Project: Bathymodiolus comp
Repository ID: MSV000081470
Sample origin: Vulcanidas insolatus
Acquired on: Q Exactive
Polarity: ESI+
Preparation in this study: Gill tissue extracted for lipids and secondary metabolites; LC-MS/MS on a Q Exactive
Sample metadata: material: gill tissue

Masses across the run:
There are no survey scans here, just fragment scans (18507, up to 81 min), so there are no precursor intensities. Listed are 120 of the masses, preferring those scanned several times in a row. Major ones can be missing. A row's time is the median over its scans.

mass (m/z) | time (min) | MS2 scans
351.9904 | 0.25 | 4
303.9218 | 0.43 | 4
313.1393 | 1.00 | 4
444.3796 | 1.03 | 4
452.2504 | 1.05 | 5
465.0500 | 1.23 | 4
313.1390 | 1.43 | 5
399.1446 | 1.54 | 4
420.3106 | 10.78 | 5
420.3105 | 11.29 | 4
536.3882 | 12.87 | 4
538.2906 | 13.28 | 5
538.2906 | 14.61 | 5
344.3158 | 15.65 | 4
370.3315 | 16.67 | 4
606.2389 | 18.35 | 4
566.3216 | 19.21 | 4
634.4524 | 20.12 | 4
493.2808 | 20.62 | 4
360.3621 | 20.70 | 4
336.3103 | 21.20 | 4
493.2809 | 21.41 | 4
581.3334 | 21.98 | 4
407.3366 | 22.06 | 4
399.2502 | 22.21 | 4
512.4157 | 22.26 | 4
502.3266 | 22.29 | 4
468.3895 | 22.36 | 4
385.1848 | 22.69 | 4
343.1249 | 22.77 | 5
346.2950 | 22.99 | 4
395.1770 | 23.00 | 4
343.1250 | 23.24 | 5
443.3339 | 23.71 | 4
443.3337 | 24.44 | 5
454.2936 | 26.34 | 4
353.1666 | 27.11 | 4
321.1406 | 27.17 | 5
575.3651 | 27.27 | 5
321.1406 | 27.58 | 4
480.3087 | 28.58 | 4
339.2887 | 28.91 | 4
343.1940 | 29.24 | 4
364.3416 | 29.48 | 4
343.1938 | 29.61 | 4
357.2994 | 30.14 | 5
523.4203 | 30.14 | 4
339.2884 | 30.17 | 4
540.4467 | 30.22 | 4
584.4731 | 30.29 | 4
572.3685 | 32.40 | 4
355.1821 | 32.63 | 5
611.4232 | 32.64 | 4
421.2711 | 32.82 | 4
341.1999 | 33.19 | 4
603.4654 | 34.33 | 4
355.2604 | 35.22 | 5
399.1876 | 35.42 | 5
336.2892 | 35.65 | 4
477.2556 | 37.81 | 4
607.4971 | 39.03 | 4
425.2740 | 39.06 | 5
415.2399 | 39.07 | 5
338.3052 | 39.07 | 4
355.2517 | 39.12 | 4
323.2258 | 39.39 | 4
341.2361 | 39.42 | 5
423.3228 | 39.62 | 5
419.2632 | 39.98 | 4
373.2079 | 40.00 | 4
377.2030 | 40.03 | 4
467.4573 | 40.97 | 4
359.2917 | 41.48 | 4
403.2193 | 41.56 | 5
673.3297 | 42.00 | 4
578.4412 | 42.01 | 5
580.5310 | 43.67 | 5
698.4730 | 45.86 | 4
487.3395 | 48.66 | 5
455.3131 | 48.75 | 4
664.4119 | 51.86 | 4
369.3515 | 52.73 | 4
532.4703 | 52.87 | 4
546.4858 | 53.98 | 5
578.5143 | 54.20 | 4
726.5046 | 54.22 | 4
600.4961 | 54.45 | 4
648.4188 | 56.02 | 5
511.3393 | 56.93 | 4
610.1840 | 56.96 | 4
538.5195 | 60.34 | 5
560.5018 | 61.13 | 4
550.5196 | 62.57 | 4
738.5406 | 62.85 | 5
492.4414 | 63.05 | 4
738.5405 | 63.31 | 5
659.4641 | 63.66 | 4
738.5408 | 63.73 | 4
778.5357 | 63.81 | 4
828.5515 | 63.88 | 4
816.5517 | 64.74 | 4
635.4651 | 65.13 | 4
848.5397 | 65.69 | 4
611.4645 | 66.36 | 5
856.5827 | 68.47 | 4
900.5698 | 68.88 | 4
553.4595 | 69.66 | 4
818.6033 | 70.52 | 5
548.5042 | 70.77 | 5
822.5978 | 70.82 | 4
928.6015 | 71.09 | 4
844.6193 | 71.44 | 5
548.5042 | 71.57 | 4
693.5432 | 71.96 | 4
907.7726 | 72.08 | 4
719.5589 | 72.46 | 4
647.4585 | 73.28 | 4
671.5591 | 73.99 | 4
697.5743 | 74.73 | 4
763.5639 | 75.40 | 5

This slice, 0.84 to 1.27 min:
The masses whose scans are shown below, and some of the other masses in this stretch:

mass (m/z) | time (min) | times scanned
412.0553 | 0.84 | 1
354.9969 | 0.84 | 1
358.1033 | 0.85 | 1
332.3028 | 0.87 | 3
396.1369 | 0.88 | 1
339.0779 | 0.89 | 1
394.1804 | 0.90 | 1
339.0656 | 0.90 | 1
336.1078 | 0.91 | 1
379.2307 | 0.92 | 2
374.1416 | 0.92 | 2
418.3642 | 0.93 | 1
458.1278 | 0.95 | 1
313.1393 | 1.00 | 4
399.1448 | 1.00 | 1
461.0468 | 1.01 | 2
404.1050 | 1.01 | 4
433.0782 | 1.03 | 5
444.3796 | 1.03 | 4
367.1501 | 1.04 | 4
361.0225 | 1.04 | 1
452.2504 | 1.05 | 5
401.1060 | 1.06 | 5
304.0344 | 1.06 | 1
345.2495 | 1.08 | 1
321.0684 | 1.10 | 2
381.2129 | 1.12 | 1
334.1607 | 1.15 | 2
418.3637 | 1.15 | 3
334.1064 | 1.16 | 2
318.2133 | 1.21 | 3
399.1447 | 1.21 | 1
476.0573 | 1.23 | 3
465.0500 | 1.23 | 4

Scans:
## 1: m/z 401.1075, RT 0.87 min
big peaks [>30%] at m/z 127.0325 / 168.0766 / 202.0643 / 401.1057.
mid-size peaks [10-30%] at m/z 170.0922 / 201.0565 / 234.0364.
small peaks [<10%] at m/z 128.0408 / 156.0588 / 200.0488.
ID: Ion C14H21N6O4S2+, likely [M+H]+ of C14H20N6O4S2; structure open. Estimated probability 0.95.
Ranked candidates for C14H20N6O4S2 [M+H]+: ovothiol A disulfide, Cn1cnc(SSc2ncn(C)c2CC(N)C(=O)O)c1CC(N)C(=O)O (0.44) | Cn1cnc(CC(N)C(=O)O)c1SSc1c(CC(N)C(=O)O)ncn1C (0.14) | not listed (0.42)
Annotated peaks: m/z 127.0325 C5H7N2S+ | m/z 156.0588 C6H10N3S+ | m/z 168.0766 C7H10N3O2+ | m/z 170.0922 C7H12N3O2+ | m/z 200.0488 C7H10N3O2S+ | m/z 202.0643 C7H12N3O2S+ | m/z 401.1057 precursor

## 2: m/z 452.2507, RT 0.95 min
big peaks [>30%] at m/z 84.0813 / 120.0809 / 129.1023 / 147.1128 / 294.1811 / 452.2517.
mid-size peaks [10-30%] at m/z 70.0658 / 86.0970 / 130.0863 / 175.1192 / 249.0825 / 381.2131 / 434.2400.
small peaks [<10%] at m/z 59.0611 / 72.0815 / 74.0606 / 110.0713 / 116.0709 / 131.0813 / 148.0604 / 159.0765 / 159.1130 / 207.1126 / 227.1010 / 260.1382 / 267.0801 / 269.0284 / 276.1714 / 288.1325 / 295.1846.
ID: Ion C21H34N5O6+, likely [M+H]+ of C21H33N5O6; structure open. This scan alone may not settle the call. Estimated probability 0.90.
Annotated peaks: m/z 59.0611 C2H7N2+ | m/z 70.0658 C4H8N+ | m/z 72.0815 C4H10N+ | m/z 74.0606 C3H8NO+ | m/z 84.0813 C5H10N+ | m/z 86.0970 C5H12N+ | m/z 110.0713 C5H8N3+ | m/z 116.0709 C5H10NO2+ | m/z 120.0809 C8H10N+ | m/z 129.1023 C6H13N2O+ | m/z 130.0863 C6H12NO2+ | m/z 131.0813 C5H11N2O2+ | m/z 147.1128 C6H15N2O2+ | m/z 148.0604 C5H10NO4+ | m/z 159.0765 C6H11N2O3+ | m/z 159.1130 C7H15N2O2+ | m/z 175.1192 C6H15N4O2+ | m/z 207.1126 C11H15N2O2+ | m/z 276.1714 C15H22N3O2+ | m/z 434.2400 C21H32N5O5+ (H2O lost) | m/z 452.2517 precursor

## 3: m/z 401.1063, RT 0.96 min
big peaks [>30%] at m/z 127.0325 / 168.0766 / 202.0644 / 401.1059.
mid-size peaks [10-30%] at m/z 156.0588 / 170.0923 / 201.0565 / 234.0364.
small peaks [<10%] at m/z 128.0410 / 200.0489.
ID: Ion C14H21N6O4S2+, likely [M+H]+ of C14H20N6O4S2; structure open. Estimated probability 0.95. Likely class: Carboxylic acids and derivatives.
Ranked candidates for C14H20N6O4S2 [M+H]+: ovothiol A disulfide, Cn1cnc(SSc2ncn(C)c2CC(N)C(=O)O)c1CC(N)C(=O)O (0.44) | Cn1cnc(CC(N)C(=O)O)c1SSc1c(CC(N)C(=O)O)ncn1C (0.14) | not listed (0.42)
Annotated peaks: m/z 127.0325 C5H7N2S+ | m/z 156.0588 C6H10N3S+ | m/z 168.0766 C7H10N3O2+ | m/z 170.0923 C7H12N3O2+ | m/z 200.0489 C7H10N3O2S+ | m/z 202.0644 C7H12N3O2S+ | m/z 234.0364 C7H12N3O2S2+ | m/z 401.1059 precursor

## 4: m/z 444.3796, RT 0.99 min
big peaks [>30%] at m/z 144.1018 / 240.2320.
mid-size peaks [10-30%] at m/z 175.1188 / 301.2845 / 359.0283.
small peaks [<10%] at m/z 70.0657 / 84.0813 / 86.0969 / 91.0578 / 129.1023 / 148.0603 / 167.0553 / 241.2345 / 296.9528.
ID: Low-mass fragments fit 129.1023 C6H13N2O+, 86.0969 C5H12N+, 84.0813 C5H10N+, 70.0657 C4H8N+. No formula scored well. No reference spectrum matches.

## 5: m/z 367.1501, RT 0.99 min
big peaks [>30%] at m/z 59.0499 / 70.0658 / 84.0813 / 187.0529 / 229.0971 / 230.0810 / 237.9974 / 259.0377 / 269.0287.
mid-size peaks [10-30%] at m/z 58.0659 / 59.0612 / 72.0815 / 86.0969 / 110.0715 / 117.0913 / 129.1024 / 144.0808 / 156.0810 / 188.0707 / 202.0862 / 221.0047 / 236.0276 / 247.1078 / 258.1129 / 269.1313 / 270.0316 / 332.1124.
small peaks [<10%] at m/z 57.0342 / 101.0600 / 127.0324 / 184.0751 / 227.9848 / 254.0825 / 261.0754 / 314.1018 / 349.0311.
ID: Ion C17H23N2O7+, likely [M+H]+ of C17H22N2O7; structure open. Estimated probability 0.75.
Ranked candidates for C17H22N2O7 [M+H]+: Tryptophan 2-C-mannoside, NC(Cc1c(C2OC(CO)C(O)C(O)C2O)[nH]c2ccccc12)C(=O)O (0.16) | 1-beta-D-Glucopyranosyl-L-tryptophan, NC(Cc1cn(C2OC(CO)C(O)C(O)C2O)c2ccccc12)C(=O)O (0.08) | not listed (0.76)
Annotated peaks: m/z 57.0342 C3H5O+ | m/z 58.0659 C3H8N+ | m/z 59.0499 C3H7O+ | m/z 59.0612 C2H7N2+ | m/z 70.0658 C4H8N+ | m/z 72.0815 C4H10N+ | m/z 84.0813 C5H10N+ | m/z 86.0969 C5H12N+ | m/z 101.0600 C5H9O2+ | m/z 117.0913 C6H13O2+ | m/z 129.1024 C6H13N2O+ | m/z 144.0808 C10H10N+ | m/z 156.0810 C11H10N+ | m/z 188.0707 C11H10NO2+ | m/z 202.0862 C12H12NO2+ | m/z 229.0971 C13H13N2O2+ | m/z 230.0810 C13H12NO3+ | m/z 247.1078 C13H15N2O3+ | m/z 254.0825 C15H12NO3+ | m/z 258.1129 C15H16NO3+

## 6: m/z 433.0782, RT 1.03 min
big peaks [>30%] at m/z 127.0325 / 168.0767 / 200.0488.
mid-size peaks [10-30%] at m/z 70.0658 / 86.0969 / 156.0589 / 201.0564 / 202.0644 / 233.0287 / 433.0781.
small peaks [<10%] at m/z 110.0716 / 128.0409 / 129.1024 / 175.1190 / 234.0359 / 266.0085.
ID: Ion C14H21N6O4S3+, likely [M+H]+ of C14H20N6O4S3; structure open. Estimated probability 0.88.
Ranked candidates for C14H20N6O4S3 [M+H]+: Cn1cnc(SSSc2ncn(C)c2CC(N)C(=O)O)c1CC(N)C(=O)O (in silico) (0.19) | not listed (0.81)
Annotated peaks: m/z 70.0658 C4H8N+ | m/z 86.0969 C5H12N+ | m/z 110.0716 C5H8N3+ | m/z 127.0325 C5H7N2S+ | m/z 129.1024 C6H13N2O+ | m/z 156.0589 C6H10N3S+ | m/z 168.0767 C7H10N3O2+ | m/z 175.1190 C6H15N4O2+ | m/z 200.0488 C7H10N3O2S+ | m/z 202.0644 C7H12N3O2S+ | m/z 433.0781 precursor

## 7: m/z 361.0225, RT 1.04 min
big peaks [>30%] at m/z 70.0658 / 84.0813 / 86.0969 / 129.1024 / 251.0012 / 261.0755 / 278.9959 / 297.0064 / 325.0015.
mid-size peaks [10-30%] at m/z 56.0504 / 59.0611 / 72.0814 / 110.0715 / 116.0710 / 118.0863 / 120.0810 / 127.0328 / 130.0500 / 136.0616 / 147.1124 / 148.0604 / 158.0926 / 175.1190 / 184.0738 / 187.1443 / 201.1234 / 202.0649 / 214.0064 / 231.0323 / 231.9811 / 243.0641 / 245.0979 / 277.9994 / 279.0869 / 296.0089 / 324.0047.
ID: Neutral losses: 2 H2O to 325.0015, CH2O2 + H2O to 297.0064, C5H7NO3 to 231.9811. Low-mass fragments fit 158.0926 C6H12N3O2+, 130.0500 C5H8NO3+, 129.1024 C6H13N2O+, 120.0810 C8H10N+, 118.0863 C5H12NO2+, 116.0710 C5H10NO2+, 110.0715 C5H8N3+, 86.0969 C5H12N+, 84.0813 C5H10N+, 72.0814 C4H10N+, 70.0658 C4H8N+, 59.0611 C2H7N2+. Often a marker: 110.0715 (histidine immonium), 84.0813 (lysine or pipecolate immonium), 70.0658 (proline immonium); isomers are possible. No formula scored well. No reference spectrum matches.

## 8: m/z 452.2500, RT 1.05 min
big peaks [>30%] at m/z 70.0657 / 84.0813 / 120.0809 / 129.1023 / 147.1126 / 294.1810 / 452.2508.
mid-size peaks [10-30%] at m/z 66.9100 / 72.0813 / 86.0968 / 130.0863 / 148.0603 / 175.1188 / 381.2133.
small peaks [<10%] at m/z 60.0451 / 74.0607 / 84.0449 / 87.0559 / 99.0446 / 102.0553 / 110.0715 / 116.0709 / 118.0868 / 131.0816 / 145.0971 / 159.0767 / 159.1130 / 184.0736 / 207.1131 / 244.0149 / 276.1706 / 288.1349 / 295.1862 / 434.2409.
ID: Ion C21H34N5O6+, likely [M+H]+ of C21H33N5O6; structure open. Estimated probability 0.90. Likely class: Polypeptides.
Ranked candidates for C21H33N5O6 [M+H]+: CC(N)C(=O)NC(CO)C(=O)NC(Cc1ccccc1)C(=O)NC(CCCCN)C(=O)O (in silico) (0.15) | CC(NC(=O)C(N)CO)C(=O)NC(Cc1ccccc1)C(=O)NC(CCCCN)C(=O)O (in silico) (0.03) | not listed (0.82)
Annotated peaks: m/z 60.0451 C2H6NO+ | m/z 70.0657 C4H8N+ | m/z 72.0813 C4H10N+ | m/z 74.0607 C3H8NO+ | m/z 84.0449 C4H6NO+ | m/z 84.0813 C5H10N+ | m/z 86.0968 C5H12N+ | m/z 87.0559 C3H7N2O+ | m/z 99.0446 C5H7O2+ | m/z 102.0553 C4H8NO2+ | m/z 110.0715 C5H8N3+ | m/z 116.0709 C5H10NO2+ | m/z 118.0868 C5H12NO2+ | m/z 120.0809 C8H10N+ | m/z 129.1023 C6H13N2O+ | m/z 130.0863 C6H12NO2+ | m/z 131.0816 C5H11N2O2+ | m/z 145.0971 C6H13N2O2+ | m/z 147.1126 C6H15N2O2+ | m/z 148.0603 C5H10NO4+ | m/z 159.0767 C6H11N2O3+ | m/z 159.1130 C7H15N2O2+ | m/z 175.1188 C6H15N4O2+ | m/z 207.1131 C11H15N2O2+ | m/z 276.1706 C15H22N3O2+ | m/z 288.1349 C15H18N3O3+ | m/z 381.2133 C18H29N4O5+ (C3H5NO lost) | m/z 434.2409 C21H32N5O5+ (H2O lost) | m/z 452.2508 precursor

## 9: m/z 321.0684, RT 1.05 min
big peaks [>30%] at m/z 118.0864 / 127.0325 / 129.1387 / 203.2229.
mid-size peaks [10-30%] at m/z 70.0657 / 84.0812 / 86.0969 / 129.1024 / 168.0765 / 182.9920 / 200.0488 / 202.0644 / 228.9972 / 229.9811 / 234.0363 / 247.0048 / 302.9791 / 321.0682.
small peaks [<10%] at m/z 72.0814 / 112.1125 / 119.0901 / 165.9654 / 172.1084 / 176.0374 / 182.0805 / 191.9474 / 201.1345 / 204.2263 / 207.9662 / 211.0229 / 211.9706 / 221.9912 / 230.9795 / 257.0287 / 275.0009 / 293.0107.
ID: Best ion formula, uncertain: C10H17N4O4S2+. Estimated probability 0.67.
Ranked candidates for C10H16N4O4S2 [M+H]+: NC(CSSCC(NCc1cnc[nH]1)C(=O)O)C(=O)O (in silico) (0.11) | not listed (0.89)
Annotated peaks: m/z 70.0657 C4H8N+ | m/z 72.0814 C4H10N+ | m/z 84.0812 C5H10N+ | m/z 86.0969 C5H12N+ | m/z 112.1125 C7H14N+ | m/z 118.0864 C5H12NO2+ | m/z 127.0325 C5H7N2S+ | m/z 129.1024 C6H13N2O+ | m/z 129.1387 C7H17N2+ | m/z 168.0765 C7H10N3O2+ | m/z 172.1084 C7H14N3O2+ | m/z 176.0374 C6H10NO3S+ | m/z 182.9920 C6H5N3S2+• | m/z 200.0488 C7H10N3O2S+ | m/z 201.1345 C8H17N4O2+ | m/z 202.0644 C7H12N3O2S+ | m/z 228.9972 C7H7N3O2S2+• | m/z 230.9795 C8H7O4S2+ (C2H10N4 lost) | m/z 234.0363 C7H12N3O2S2+ (C3H5NO2 lost) | m/z 321.0682 precursor

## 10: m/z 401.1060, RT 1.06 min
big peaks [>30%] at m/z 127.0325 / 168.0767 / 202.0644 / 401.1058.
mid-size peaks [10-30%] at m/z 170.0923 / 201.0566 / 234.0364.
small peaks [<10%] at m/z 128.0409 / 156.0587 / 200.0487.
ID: Ion C14H21N6O4S2+, likely [M+H]+ of C14H20N6O4S2; structure open. Estimated probability 0.95. Likely class: Carboxylic acids and derivatives.
Ranked candidates for C14H20N6O4S2 [M+H]+: ovothiol A disulfide, Cn1cnc(SSc2ncn(C)c2CC(N)C(=O)O)c1CC(N)C(=O)O (0.44) | Cn1cnc(CC(N)C(=O)O)c1SSc1c(CC(N)C(=O)O)ncn1C (0.14) | not listed (0.42)
Annotated peaks: m/z 127.0325 C5H7N2S+ | m/z 156.0587 C6H10N3S+ | m/z 168.0767 C7H10N3O2+ | m/z 170.0923 C7H12N3O2+ | m/z 200.0487 C7H10N3O2S+ | m/z 202.0644 C7H12N3O2S+ | m/z 234.0364 C7H12N3O2S2+ | m/z 401.1058 precursor

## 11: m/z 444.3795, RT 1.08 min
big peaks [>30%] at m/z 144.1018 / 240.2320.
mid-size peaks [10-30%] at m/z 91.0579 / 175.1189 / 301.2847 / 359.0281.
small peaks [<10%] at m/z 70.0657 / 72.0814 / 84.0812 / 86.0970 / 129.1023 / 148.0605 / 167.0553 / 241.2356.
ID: Low-mass fragments fit 129.1023 C6H13N2O+, 86.0970 C5H12N+, 84.0812 C5H10N+, 70.0657 C4H8N+. No formula scored well. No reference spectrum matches.

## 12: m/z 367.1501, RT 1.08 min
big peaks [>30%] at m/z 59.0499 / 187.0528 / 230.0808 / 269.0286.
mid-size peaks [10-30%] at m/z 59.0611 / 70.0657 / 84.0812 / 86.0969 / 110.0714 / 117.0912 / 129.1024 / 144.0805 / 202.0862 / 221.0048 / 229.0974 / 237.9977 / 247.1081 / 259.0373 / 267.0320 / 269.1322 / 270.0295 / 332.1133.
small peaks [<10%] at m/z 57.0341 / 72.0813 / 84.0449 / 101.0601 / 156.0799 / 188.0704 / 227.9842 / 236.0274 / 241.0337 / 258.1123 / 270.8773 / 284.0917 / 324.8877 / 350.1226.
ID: Ion C17H23N2O7+, likely [M+H]+ of C17H22N2O7; structure open. Estimated probability 0.76.
Ranked candidates for C17H22N2O7 [M+H]+: Tryptophan 2-C-mannoside, NC(Cc1c(C2OC(CO)C(O)C(O)C2O)[nH]c2ccccc12)C(=O)O (0.16) | 1-beta-D-Glucopyranosyl-L-tryptophan, NC(Cc1cn(C2OC(CO)C(O)C(O)C2O)c2ccccc12)C(=O)O (0.08) | not listed (0.76)
Annotated peaks: m/z 57.0341 C3H5O+ | m/z 59.0499 C3H7O+ | m/z 59.0611 C2H7N2+ | m/z 70.0657 C4H8N+ | m/z 72.0813 C4H10N+ | m/z 84.0449 C4H6NO+ | m/z 84.0812 C5H10N+ | m/z 86.0969 C5H12N+ | m/z 101.0601 C5H9O2+ | m/z 117.0912 C6H13O2+ | m/z 129.1024 C6H13N2O+ | m/z 144.0805 C10H10N+ | m/z 188.0704 C11H10NO2+ | m/z 202.0862 C12H12NO2+ | m/z 229.0974 C13H13N2O2+ | m/z 247.1081 C13H15N2O3+ | m/z 258.1123 C15H16NO3+ | m/z 284.0917 C16H14NO4+ | m/z 332.1133 C17H18NO6+ (H2O + NH3 lost)

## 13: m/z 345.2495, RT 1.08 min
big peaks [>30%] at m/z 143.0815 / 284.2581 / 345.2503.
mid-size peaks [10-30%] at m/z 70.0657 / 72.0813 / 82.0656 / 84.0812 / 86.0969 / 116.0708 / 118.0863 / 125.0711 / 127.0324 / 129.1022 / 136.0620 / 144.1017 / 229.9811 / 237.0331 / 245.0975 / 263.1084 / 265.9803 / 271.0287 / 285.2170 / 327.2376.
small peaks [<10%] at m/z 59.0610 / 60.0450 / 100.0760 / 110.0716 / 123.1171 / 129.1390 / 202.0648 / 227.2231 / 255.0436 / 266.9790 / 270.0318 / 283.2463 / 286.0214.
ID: Best ion formula, uncertain: C16H33N4O4+. The call may need more than this one scan. Estimated probability 0.59.
Ranked candidates for C16H32N4O4 [M+H]+: valylvalyllysine, CC(C)C(N)C(=O)NC(C(=O)NC(CCCCN)C(=O)O)C(C)C (0.35) | not listed (0.65)
Annotated peaks: m/z 59.0610 C2H7N2+ | m/z 60.0450 C2H6NO+ | m/z 70.0657 C4H8N+ | m/z 72.0813 C4H10N+ | m/z 82.0656 C5H8N+ | m/z 84.0812 C5H10N+ | m/z 86.0969 C5H12N+ | m/z 100.0760 C5H10NO+ | m/z 110.0716 C5H8N3+ | m/z 116.0708 C5H10NO2+ | m/z 118.0863 C5H12NO2+ | m/z 123.1171 C9H15+ | m/z 125.0711 C6H9N2O+ | m/z 129.1022 C6H13N2O+ | m/z 129.1390 C7H17N2+ | m/z 143.0815 C6H11N2O2+ | m/z 144.1017 C7H14NO2+ | m/z 227.2231 C12H27N4+ | m/z 345.2503 precursor

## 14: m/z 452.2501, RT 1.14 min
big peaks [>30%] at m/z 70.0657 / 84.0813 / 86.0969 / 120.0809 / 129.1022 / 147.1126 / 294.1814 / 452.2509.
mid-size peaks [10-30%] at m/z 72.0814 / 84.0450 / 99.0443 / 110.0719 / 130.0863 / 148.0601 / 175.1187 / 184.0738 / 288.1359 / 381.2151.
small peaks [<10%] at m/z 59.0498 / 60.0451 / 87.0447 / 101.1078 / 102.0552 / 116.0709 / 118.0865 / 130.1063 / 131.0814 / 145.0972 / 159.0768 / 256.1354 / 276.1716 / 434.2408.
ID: Ion C21H34N5O6+, likely [M+H]+ of C21H33N5O6; structure open. Estimated probability 0.99.
Annotated peaks: m/z 59.0498 C3H7O+ | m/z 60.0451 C2H6NO+ | m/z 70.0657 C4H8N+ | m/z 72.0814 C4H10N+ | m/z 84.0450 C4H6NO+ | m/z 84.0813 C5H10N+ | m/z 86.0969 C5H12N+ | m/z 87.0447 C4H7O2+ | m/z 99.0443 C5H7O2+ | m/z 101.1078 C5H13N2+ | m/z 102.0552 C4H8NO2+ | m/z 110.0719 C5H8N3+ | m/z 116.0709 C5H10NO2+ | m/z 118.0865 C5H12NO2+ | m/z 120.0809 C8H10N+ | m/z 129.1022 C6H13N2O+ | m/z 130.0863 C6H12NO2+ | m/z 131.0814 C5H11N2O2+ | m/z 145.0972 C6H13N2O2+ | m/z 147.1126 C6H15N2O2+ | m/z 148.0601 C5H10NO4+ | m/z 159.0768 C6H11N2O3+ | m/z 175.1187 C6H15N4O2+ | m/z 276.1716 C15H22N3O2+ | m/z 288.1359 C15H18N3O3+ | m/z 294.1814 C15H24N3O3+ | m/z 381.2151 C18H29N4O5+ (C3H5NO lost) | m/z 434.2408 C21H32N5O5+ (H2O lost) | m/z 452.2509 precursor

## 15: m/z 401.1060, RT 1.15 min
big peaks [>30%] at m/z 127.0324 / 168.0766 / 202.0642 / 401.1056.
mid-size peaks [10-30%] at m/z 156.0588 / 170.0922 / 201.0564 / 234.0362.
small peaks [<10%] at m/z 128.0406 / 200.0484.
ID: Ion C14H21N6O4S2+, likely [M+H]+ of C14H20N6O4S2; structure open. Estimated probability 0.95.
Ranked candidates for C14H20N6O4S2 [M+H]+: ovothiol A disulfide, Cn1cnc(SSc2ncn(C)c2CC(N)C(=O)O)c1CC(N)C(=O)O (0.44) | Cn1cnc(CC(N)C(=O)O)c1SSc1c(CC(N)C(=O)O)ncn1C (0.14) | not listed (0.42)
Annotated peaks: m/z 127.0324 C5H7N2S+ | m/z 156.0588 C6H10N3S+ | m/z 168.0766 C7H10N3O2+ | m/z 170.0922 C7H12N3O2+ | m/z 202.0642 C7H12N3O2S+ | m/z 401.1056 precursor

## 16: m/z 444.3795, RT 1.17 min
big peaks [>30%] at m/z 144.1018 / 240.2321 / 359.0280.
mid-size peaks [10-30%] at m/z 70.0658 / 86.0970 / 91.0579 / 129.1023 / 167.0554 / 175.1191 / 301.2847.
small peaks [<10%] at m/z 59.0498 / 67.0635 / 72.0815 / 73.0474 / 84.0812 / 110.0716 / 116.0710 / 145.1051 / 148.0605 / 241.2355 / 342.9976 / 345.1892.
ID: Low-mass fragments fit 129.1023 C6H13N2O+, 86.0970 C5H12N+, 84.0812 C5H10N+, 72.0815 C4H10N+, 70.0658 C4H8N+. No formula scored well. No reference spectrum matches.

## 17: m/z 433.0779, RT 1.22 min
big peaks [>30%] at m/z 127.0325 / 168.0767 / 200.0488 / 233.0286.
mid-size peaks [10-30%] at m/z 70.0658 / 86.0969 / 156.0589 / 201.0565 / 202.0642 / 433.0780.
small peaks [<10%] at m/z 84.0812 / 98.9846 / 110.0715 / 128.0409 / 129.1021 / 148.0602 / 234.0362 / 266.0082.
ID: Ion C14H21N6O4S3+, likely [M+H]+ of C14H20N6O4S3; structure open. Estimated probability 0.88.
Ranked candidates for C14H20N6O4S3 [M+H]+: Cn1cnc(SSSc2ncn(C)c2CC(N)C(=O)O)c1CC(N)C(=O)O (in silico) (0.19) | not listed (0.81)
Annotated peaks: m/z 70.0658 C4H8N+ | m/z 84.0812 C5H10N+ | m/z 86.0969 C5H12N+ | m/z 110.0715 C5H8N3+ | m/z 127.0325 C5H7N2S+ | m/z 129.1021 C6H13N2O+ | m/z 148.0602 C5H10NO4+ | m/z 156.0589 C6H10N3S+ | m/z 168.0767 C7H10N3O2+ | m/z 200.0488 C7H10N3O2S+ | m/z 202.0642 C7H12N3O2S+ | m/z 433.0780 precursor

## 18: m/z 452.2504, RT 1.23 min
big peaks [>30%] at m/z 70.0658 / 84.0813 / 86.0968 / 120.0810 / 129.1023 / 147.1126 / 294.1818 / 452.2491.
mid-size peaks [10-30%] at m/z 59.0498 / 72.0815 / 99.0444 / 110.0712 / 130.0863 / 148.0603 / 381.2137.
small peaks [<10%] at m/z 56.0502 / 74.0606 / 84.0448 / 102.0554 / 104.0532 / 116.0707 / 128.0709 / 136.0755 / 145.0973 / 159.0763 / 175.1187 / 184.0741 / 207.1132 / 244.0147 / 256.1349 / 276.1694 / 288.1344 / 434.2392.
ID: Ion C21H34N5O6+, likely [M+H]+ of C21H33N5O6; structure open. Estimated probability 0.99. Likely class: Polypeptides.
Annotated peaks: m/z 56.0502 C3H6N+ | m/z 59.0498 C3H7O+ | m/z 70.0658 C4H8N+ | m/z 72.0815 C4H10N+ | m/z 74.0606 C3H8NO+ | m/z 84.0448 C4H6NO+ | m/z 84.0813 C5H10N+ | m/z 86.0968 C5H12N+ | m/z 99.0444 C5H7O2+ | m/z 102.0554 C4H8NO2+ | m/z 110.0712 C5H8N3+ | m/z 116.0707 C5H10NO2+ | m/z 120.0810 C8H10N+ | m/z 128.0709 C6H10NO2+ | m/z 129.1023 C6H13N2O+ | m/z 130.0863 C6H12NO2+ | m/z 136.0755 C8H10NO+ | m/z 145.0973 C6H13N2O2+ | m/z 147.1126 C6H15N2O2+ | m/z 148.0603 C5H10NO4+ | m/z 159.0763 C6H11N2O3+ | m/z 175.1187 C6H15N4O2+ | m/z 207.1132 C11H15N2O2+ | m/z 256.1349 C16H18NO2+ | m/z 288.1344 C15H18N3O3+ | m/z 294.1818 C15H24N3O3+ | m/z 381.2137 C18H29N4O5+ (C3H5NO lost) | m/z 452.2491 precursor

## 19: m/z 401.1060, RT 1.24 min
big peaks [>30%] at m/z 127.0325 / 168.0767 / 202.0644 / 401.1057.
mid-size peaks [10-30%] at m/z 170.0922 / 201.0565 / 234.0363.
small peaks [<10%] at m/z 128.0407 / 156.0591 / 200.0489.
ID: Ion C14H21N6O4S2+, likely [M+H]+ of C14H20N6O4S2; structure open. Estimated probability 0.95.
Ranked candidates for C14H20N6O4S2 [M+H]+: ovothiol A disulfide, Cn1cnc(SSc2ncn(C)c2CC(N)C(=O)O)c1CC(N)C(=O)O (0.44) | Cn1cnc(CC(N)C(=O)O)c1SSc1c(CC(N)C(=O)O)ncn1C (0.14) | not listed (0.42)
Annotated peaks: m/z 127.0325 C5H7N2S+ | m/z 156.0591 C6H10N3S+ | m/z 168.0767 C7H10N3O2+ | m/z 170.0922 C7H12N3O2+ | m/z 200.0489 C7H10N3O2S+ | m/z 202.0644 C7H12N3O2S+ | m/z 401.1057 precursor

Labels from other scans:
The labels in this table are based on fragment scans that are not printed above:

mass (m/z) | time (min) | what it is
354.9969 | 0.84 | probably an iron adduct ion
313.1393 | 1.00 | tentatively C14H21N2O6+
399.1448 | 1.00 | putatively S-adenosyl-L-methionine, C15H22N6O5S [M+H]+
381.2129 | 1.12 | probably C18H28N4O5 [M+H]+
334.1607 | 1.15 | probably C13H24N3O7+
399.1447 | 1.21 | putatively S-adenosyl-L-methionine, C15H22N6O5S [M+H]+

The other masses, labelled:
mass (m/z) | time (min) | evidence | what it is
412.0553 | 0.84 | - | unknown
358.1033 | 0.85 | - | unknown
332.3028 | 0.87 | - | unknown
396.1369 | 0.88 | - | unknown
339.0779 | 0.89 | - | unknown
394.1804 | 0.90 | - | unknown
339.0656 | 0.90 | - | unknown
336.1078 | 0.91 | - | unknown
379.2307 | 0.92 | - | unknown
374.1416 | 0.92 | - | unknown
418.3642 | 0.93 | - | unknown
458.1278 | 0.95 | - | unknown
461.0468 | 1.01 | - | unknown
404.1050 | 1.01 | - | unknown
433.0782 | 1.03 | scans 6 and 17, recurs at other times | probably C14H20N6O4S3 [M+H]+ (perhaps background, or a peak's tail)
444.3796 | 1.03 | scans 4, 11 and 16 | unknown
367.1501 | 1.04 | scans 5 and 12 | probably C17H22N2O7 [M+H]+
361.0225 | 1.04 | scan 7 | unknown
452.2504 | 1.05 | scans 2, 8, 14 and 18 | probably C21H33N5O6 [M+H]+
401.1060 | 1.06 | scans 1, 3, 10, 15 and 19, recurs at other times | probably C14H20N6O4S2 [M+H]+ (perhaps background, or a peak's tail)
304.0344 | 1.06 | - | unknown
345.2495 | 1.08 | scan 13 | tentatively C16H33N4O4+
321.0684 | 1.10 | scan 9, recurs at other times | tentatively C10H17N4O4S2+ (perhaps background, or a peak's tail)
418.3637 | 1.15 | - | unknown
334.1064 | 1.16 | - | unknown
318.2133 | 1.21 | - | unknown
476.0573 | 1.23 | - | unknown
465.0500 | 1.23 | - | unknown